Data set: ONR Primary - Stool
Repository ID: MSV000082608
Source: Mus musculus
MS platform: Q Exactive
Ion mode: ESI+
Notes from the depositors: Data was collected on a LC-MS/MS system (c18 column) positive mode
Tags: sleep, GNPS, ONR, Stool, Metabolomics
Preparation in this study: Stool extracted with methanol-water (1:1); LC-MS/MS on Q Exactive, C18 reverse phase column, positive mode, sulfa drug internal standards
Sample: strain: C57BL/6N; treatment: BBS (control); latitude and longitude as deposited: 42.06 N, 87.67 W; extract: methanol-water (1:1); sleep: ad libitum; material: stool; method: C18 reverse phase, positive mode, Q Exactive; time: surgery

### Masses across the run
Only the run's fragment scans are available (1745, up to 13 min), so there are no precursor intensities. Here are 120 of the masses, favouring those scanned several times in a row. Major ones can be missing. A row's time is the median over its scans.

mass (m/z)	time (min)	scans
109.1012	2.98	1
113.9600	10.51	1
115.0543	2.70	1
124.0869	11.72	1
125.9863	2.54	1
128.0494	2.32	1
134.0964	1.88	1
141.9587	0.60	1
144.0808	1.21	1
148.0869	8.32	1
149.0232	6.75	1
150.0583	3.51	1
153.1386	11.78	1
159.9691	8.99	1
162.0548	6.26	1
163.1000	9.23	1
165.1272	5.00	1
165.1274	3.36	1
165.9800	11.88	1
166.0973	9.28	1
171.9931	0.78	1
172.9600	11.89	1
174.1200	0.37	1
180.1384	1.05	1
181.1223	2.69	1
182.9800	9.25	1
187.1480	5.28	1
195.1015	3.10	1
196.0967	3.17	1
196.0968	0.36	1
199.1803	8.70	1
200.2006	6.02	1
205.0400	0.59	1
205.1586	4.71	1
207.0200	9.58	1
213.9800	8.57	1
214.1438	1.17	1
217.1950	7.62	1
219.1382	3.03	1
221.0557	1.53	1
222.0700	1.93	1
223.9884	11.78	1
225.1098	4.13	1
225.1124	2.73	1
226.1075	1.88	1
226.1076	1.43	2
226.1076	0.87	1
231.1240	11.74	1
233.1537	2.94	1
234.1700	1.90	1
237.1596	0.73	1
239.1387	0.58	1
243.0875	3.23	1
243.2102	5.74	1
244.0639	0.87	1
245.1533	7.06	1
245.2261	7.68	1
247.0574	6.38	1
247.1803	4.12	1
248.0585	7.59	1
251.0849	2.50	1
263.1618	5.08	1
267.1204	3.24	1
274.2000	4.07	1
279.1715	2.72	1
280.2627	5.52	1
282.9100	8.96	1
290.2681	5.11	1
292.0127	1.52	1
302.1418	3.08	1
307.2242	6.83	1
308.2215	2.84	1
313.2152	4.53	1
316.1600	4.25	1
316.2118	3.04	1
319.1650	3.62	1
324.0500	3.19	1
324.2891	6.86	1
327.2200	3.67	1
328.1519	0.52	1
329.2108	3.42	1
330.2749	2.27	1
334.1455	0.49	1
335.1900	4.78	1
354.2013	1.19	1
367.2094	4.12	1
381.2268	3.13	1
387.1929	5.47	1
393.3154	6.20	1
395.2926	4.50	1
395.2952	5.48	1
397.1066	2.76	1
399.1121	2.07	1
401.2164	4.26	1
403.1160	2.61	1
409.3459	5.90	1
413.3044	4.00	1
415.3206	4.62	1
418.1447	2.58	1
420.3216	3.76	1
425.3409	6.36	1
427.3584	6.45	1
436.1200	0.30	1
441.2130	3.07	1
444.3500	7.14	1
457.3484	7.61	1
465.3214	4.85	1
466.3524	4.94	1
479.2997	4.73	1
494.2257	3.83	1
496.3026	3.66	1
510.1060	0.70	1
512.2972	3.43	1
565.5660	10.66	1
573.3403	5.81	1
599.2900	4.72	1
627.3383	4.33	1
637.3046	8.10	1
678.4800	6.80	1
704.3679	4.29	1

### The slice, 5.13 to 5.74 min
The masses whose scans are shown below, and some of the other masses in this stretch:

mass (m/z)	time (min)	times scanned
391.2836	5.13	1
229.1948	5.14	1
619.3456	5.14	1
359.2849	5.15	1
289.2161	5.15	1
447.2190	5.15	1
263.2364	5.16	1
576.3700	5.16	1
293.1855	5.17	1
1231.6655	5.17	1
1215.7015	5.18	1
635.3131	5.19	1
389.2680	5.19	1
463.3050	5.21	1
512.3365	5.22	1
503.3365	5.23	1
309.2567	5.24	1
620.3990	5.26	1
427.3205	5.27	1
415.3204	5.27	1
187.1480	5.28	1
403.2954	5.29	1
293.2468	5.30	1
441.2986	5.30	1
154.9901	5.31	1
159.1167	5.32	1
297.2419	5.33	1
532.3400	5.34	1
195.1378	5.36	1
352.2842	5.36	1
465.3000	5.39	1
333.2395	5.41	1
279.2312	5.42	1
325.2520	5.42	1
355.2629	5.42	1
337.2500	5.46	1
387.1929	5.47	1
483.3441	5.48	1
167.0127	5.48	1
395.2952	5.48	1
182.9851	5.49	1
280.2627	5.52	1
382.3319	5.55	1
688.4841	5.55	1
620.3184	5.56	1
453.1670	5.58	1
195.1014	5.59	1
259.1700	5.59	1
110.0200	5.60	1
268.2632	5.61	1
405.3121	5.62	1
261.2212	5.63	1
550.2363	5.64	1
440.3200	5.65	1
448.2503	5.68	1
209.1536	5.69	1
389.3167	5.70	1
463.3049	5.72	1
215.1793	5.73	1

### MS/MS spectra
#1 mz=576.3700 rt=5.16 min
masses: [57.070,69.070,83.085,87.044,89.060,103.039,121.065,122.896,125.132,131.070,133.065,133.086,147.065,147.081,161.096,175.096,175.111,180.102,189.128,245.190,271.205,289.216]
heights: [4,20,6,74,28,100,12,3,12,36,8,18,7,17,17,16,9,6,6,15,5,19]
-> Likely formula C29H50O10 ([M+NH4]+, ion C29H54NO10+).

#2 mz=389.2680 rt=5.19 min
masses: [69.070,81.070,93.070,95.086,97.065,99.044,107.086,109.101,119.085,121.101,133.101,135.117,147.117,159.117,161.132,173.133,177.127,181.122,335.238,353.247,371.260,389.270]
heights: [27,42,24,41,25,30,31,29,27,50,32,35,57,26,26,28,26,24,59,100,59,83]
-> Losses from the precursor: 2 H2O to 353.247, 3 H2O to 335.238. Ion formula C24H37O4+; adduct and structure open.

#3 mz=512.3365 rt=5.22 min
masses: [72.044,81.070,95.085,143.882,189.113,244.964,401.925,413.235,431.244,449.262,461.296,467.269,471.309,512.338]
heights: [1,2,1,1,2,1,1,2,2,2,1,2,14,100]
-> Best ion formula, uncertain: C31H46NO5+. This ion alone may not settle the call.

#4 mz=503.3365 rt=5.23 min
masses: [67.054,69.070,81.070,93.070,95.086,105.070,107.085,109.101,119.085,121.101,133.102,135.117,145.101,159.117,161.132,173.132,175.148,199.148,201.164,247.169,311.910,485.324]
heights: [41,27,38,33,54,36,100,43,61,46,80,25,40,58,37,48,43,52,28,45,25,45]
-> Ion formula C30H47O6+; adduct and structure open.

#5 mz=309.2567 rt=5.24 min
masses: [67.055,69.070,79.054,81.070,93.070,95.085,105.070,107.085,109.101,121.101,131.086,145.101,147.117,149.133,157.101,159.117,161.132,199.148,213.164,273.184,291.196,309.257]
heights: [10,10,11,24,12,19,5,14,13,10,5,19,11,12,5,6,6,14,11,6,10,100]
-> Best ion formula, uncertain: C23H33+. This scan alone may not settle the call.

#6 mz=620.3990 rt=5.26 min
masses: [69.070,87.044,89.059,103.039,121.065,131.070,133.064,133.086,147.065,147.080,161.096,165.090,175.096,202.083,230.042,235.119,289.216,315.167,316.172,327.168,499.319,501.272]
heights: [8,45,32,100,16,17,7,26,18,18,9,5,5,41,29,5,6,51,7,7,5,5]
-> Best ion formula, uncertain: C31H58NO11+.

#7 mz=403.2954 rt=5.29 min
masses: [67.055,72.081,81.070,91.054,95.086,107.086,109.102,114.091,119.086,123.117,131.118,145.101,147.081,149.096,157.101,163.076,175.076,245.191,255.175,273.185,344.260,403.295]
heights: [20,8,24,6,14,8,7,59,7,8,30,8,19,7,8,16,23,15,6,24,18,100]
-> Best ion formula, uncertain: C24H39N2O3+.

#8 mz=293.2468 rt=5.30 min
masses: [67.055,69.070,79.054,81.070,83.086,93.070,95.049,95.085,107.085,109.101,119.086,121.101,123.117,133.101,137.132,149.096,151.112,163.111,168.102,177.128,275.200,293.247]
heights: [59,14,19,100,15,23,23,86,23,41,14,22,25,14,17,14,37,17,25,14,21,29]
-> A weak lead: FA 18:3 methyl ester, C19H32O2, [M+H]+.

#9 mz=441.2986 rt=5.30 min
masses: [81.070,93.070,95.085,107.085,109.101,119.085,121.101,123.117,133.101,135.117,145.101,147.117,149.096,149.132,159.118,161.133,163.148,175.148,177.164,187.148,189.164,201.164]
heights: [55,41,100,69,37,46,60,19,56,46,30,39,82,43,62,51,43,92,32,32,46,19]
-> Fragments with one fitting formula: 149.096 C10H13O+, 133.101 C10H13+, 121.101 C9H13+, 107.085 C8H11+, 95.085 C7H11+.

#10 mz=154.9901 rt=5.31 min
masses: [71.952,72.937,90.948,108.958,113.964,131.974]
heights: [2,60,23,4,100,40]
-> Reads as inorganic or metal-containing ion.

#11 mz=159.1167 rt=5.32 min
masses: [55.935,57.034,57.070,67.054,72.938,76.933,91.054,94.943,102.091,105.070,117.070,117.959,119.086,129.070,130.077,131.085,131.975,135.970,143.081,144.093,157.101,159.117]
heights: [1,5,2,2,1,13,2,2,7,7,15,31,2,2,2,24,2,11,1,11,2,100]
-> Losses from the precursor: C2H4 to 131.085, C3H6 to 117.070. Ion formula C12H15+; adduct and structure open.

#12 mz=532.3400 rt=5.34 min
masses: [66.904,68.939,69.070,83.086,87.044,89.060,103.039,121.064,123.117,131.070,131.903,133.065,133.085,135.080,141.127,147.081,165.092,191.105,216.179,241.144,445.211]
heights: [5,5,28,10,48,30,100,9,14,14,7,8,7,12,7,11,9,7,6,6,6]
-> Fragments with one fitting formula: 123.117 C9H15+, 103.039 C4H7O3+, 89.060 C4H9O2+, 87.044 C4H7O2+, 69.070 C5H9+. Often a marker: 89.060 (polyethylene glycol unit); isomers are possible.

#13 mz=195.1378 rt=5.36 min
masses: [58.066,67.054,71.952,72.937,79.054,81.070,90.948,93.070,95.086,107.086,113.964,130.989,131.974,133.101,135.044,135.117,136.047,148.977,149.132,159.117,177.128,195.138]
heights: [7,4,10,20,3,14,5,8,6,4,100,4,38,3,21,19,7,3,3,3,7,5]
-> Losses from the precursor: C2H4O2 to 135.117. Likely formula C12H18O2 ([M+H]+, ion C12H19O2+). Some main peaks are unassigned, so the spectrum may be mixed.

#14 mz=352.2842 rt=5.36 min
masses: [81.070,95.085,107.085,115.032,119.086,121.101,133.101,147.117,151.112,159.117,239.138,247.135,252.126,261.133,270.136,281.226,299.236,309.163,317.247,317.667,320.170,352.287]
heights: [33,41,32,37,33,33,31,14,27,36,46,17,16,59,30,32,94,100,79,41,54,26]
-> Losses from the precursor: H2O + NH3 to 317.247. Likely formula C21H34O3 ([M+NH4]+, ion C21H38NO3+).
Ranked candidates for C21H34O3 [M+NH4]+: CC(=O)C1CCC2C3CC(O)C4CC(O)CCC4(C)C3CCC12C (27%); 5alpha-pregnan-3alpha,11beta-diol-20-one, CC(=O)C1CCC2C3CCC4CC(O)CCC4(C)C3C(O)CC12C (20%); 3alpha,12alpha-Dihydroxy-5beta-pregnan-20-one, CC(=O)C1CCC2C3CCC4CC(O)CCC4(C)C3CC(O)C12C (10%); CC(=O)C1CCC2C3CCC4CC(O)(O)CCC4(C)C3CCC12C (9%); CC(=O)C1(O)CCC2C3CCC4CC(O)CCC4(C)C3CCC21C (7%); not listed (27%)

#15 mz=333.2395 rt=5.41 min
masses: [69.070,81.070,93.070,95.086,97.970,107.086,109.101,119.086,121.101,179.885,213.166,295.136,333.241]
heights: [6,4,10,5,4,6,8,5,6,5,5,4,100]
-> [M+Na]+ of C19H34O3; probably S-Methoprene, COC(C)(C)CCCC(C)CC=CC(C)=CC(=O)OC(C)C or a near isomer. This scan alone may not settle the call.
Ranked candidates for C19H34O3 [M+Na]+: S-Methoprene, COC(C)(C)CCCC(C)CC=CC(C)=CC(=O)OC(C)C (39%); not listed (61%)

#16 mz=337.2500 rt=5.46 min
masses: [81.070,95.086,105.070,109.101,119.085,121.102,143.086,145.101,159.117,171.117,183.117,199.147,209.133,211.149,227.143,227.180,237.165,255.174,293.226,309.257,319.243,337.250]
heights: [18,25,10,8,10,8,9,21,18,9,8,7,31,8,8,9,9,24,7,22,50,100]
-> Fragments with one fitting formula: 159.117 C12H15+, 145.101 C11H13+, 105.070 C8H9+, 95.086 C7H11+, 81.070 C6H9+.

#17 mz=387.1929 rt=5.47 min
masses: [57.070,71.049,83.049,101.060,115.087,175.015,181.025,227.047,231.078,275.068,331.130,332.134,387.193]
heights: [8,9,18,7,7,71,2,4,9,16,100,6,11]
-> Losses from the precursor: C4H8 to 331.130. Best ion formula, uncertain: C21H27N2O5+.

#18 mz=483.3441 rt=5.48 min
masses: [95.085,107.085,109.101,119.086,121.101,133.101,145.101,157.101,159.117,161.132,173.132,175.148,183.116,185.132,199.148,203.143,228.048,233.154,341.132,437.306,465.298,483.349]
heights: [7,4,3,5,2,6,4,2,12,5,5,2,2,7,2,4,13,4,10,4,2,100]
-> Best ion formula, uncertain: C31H47O4+. This scan alone may not settle the call.

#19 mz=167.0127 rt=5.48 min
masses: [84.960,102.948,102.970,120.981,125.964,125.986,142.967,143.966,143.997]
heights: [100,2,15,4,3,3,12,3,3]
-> Reads as inorganic or metal-containing ion.

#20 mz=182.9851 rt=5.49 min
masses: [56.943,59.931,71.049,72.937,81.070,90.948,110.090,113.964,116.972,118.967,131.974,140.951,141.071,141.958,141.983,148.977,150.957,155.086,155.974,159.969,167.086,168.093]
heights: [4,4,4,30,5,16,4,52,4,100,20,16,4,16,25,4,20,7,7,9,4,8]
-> Reads as inorganic or metal-containing ion.

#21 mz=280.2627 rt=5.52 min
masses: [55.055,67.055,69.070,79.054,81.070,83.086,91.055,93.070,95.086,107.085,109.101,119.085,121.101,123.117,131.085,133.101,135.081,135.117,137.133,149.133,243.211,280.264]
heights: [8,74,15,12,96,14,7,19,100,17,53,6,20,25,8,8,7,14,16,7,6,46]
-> A weak lead: SPB 18:2;O2, C18H35NO2, [M+H-H2O]+.

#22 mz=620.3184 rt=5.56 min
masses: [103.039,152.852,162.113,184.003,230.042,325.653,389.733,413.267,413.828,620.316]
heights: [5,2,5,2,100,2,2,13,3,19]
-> Best ion formula, uncertain: C29H51NO11P+. This ion alone may not settle the call.

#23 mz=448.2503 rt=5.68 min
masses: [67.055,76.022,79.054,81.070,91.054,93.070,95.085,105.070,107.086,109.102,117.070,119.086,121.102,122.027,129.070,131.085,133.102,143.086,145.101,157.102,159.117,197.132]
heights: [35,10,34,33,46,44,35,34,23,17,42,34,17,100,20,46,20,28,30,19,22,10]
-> Best ion formula, uncertain: C25H38NO4S+.

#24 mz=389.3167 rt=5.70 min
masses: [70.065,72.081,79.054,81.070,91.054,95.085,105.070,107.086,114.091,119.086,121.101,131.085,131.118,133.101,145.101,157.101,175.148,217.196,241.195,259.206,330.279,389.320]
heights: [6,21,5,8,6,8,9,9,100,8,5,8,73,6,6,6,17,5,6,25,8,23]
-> Fragments with one fitting formula: 131.118 C6H15N2O+, 114.091 C6H12NO+, 107.086 C8H11+, 105.070 C8H9+, 72.081 C4H10N+. Formula candidates: C24H41N2O2+, score 0.46.

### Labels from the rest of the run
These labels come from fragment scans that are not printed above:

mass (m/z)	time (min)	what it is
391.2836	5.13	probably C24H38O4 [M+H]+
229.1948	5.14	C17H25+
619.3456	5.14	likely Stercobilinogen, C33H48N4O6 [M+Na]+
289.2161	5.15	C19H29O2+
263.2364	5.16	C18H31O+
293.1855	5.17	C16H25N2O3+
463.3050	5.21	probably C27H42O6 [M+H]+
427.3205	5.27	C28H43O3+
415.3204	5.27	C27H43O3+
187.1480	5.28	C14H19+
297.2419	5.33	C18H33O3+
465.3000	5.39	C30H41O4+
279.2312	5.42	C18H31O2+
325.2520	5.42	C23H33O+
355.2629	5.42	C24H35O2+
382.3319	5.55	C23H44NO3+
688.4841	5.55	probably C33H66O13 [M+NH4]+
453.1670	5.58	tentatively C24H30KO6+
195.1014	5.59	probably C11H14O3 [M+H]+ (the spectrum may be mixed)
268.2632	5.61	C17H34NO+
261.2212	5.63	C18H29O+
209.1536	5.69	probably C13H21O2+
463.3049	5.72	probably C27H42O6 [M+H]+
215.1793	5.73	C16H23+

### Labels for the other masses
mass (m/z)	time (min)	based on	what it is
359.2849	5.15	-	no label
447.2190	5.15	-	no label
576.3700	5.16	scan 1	probably C29H50O10 [M+NH4]+
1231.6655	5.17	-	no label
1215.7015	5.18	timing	probably [2M+Na]+ of the molecule that gives 619.3456 (likely Stercobilinogen)
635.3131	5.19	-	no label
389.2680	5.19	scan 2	C24H37O4+
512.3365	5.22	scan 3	tentatively C31H46NO5+
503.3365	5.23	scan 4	C30H47O6+
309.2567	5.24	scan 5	tentatively C23H33+
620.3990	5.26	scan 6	tentatively C31H58NO11+
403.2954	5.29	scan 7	tentatively C24H39N2O3+
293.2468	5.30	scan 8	tentatively FA 18:3 methyl ester, C19H32O2 [M+H]+
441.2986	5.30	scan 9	no label
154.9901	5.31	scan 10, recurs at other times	probably an inorganic or metal-containing ion (perhaps background, or a peak's tail)
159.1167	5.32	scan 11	probably C12H15+
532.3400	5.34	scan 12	no label
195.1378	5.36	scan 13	probably C12H18O2 [M+H]+ (the spectrum may be mixed)
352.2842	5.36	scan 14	probably C21H34O3 [M+NH4]+
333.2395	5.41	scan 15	likely S-Methoprene or an isomer, C19H34O3 [M+Na]+
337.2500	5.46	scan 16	no label
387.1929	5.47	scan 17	tentatively C21H27N2O5+
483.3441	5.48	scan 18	tentatively C31H47O4+
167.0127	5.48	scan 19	probably an inorganic or metal-containing ion
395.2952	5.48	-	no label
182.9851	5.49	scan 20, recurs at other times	probably an inorganic or metal-containing ion (perhaps background, or a peak's tail)
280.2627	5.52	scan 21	tentatively SPB 18:2;O2, C18H35NO2 [M+H-H2O]+
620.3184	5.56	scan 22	tentatively C29H51NO11P+
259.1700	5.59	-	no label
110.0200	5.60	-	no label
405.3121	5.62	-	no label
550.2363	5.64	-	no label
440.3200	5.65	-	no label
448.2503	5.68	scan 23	tentatively C25H38NO4S+
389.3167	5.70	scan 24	no label

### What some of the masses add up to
- At 5.14 min, 2 masses probably come from one molecule, likely Stercobilinogen (C33H48N4O6): 619.3456 [M+Na]+ and 1215.7015 [2M+Na]+.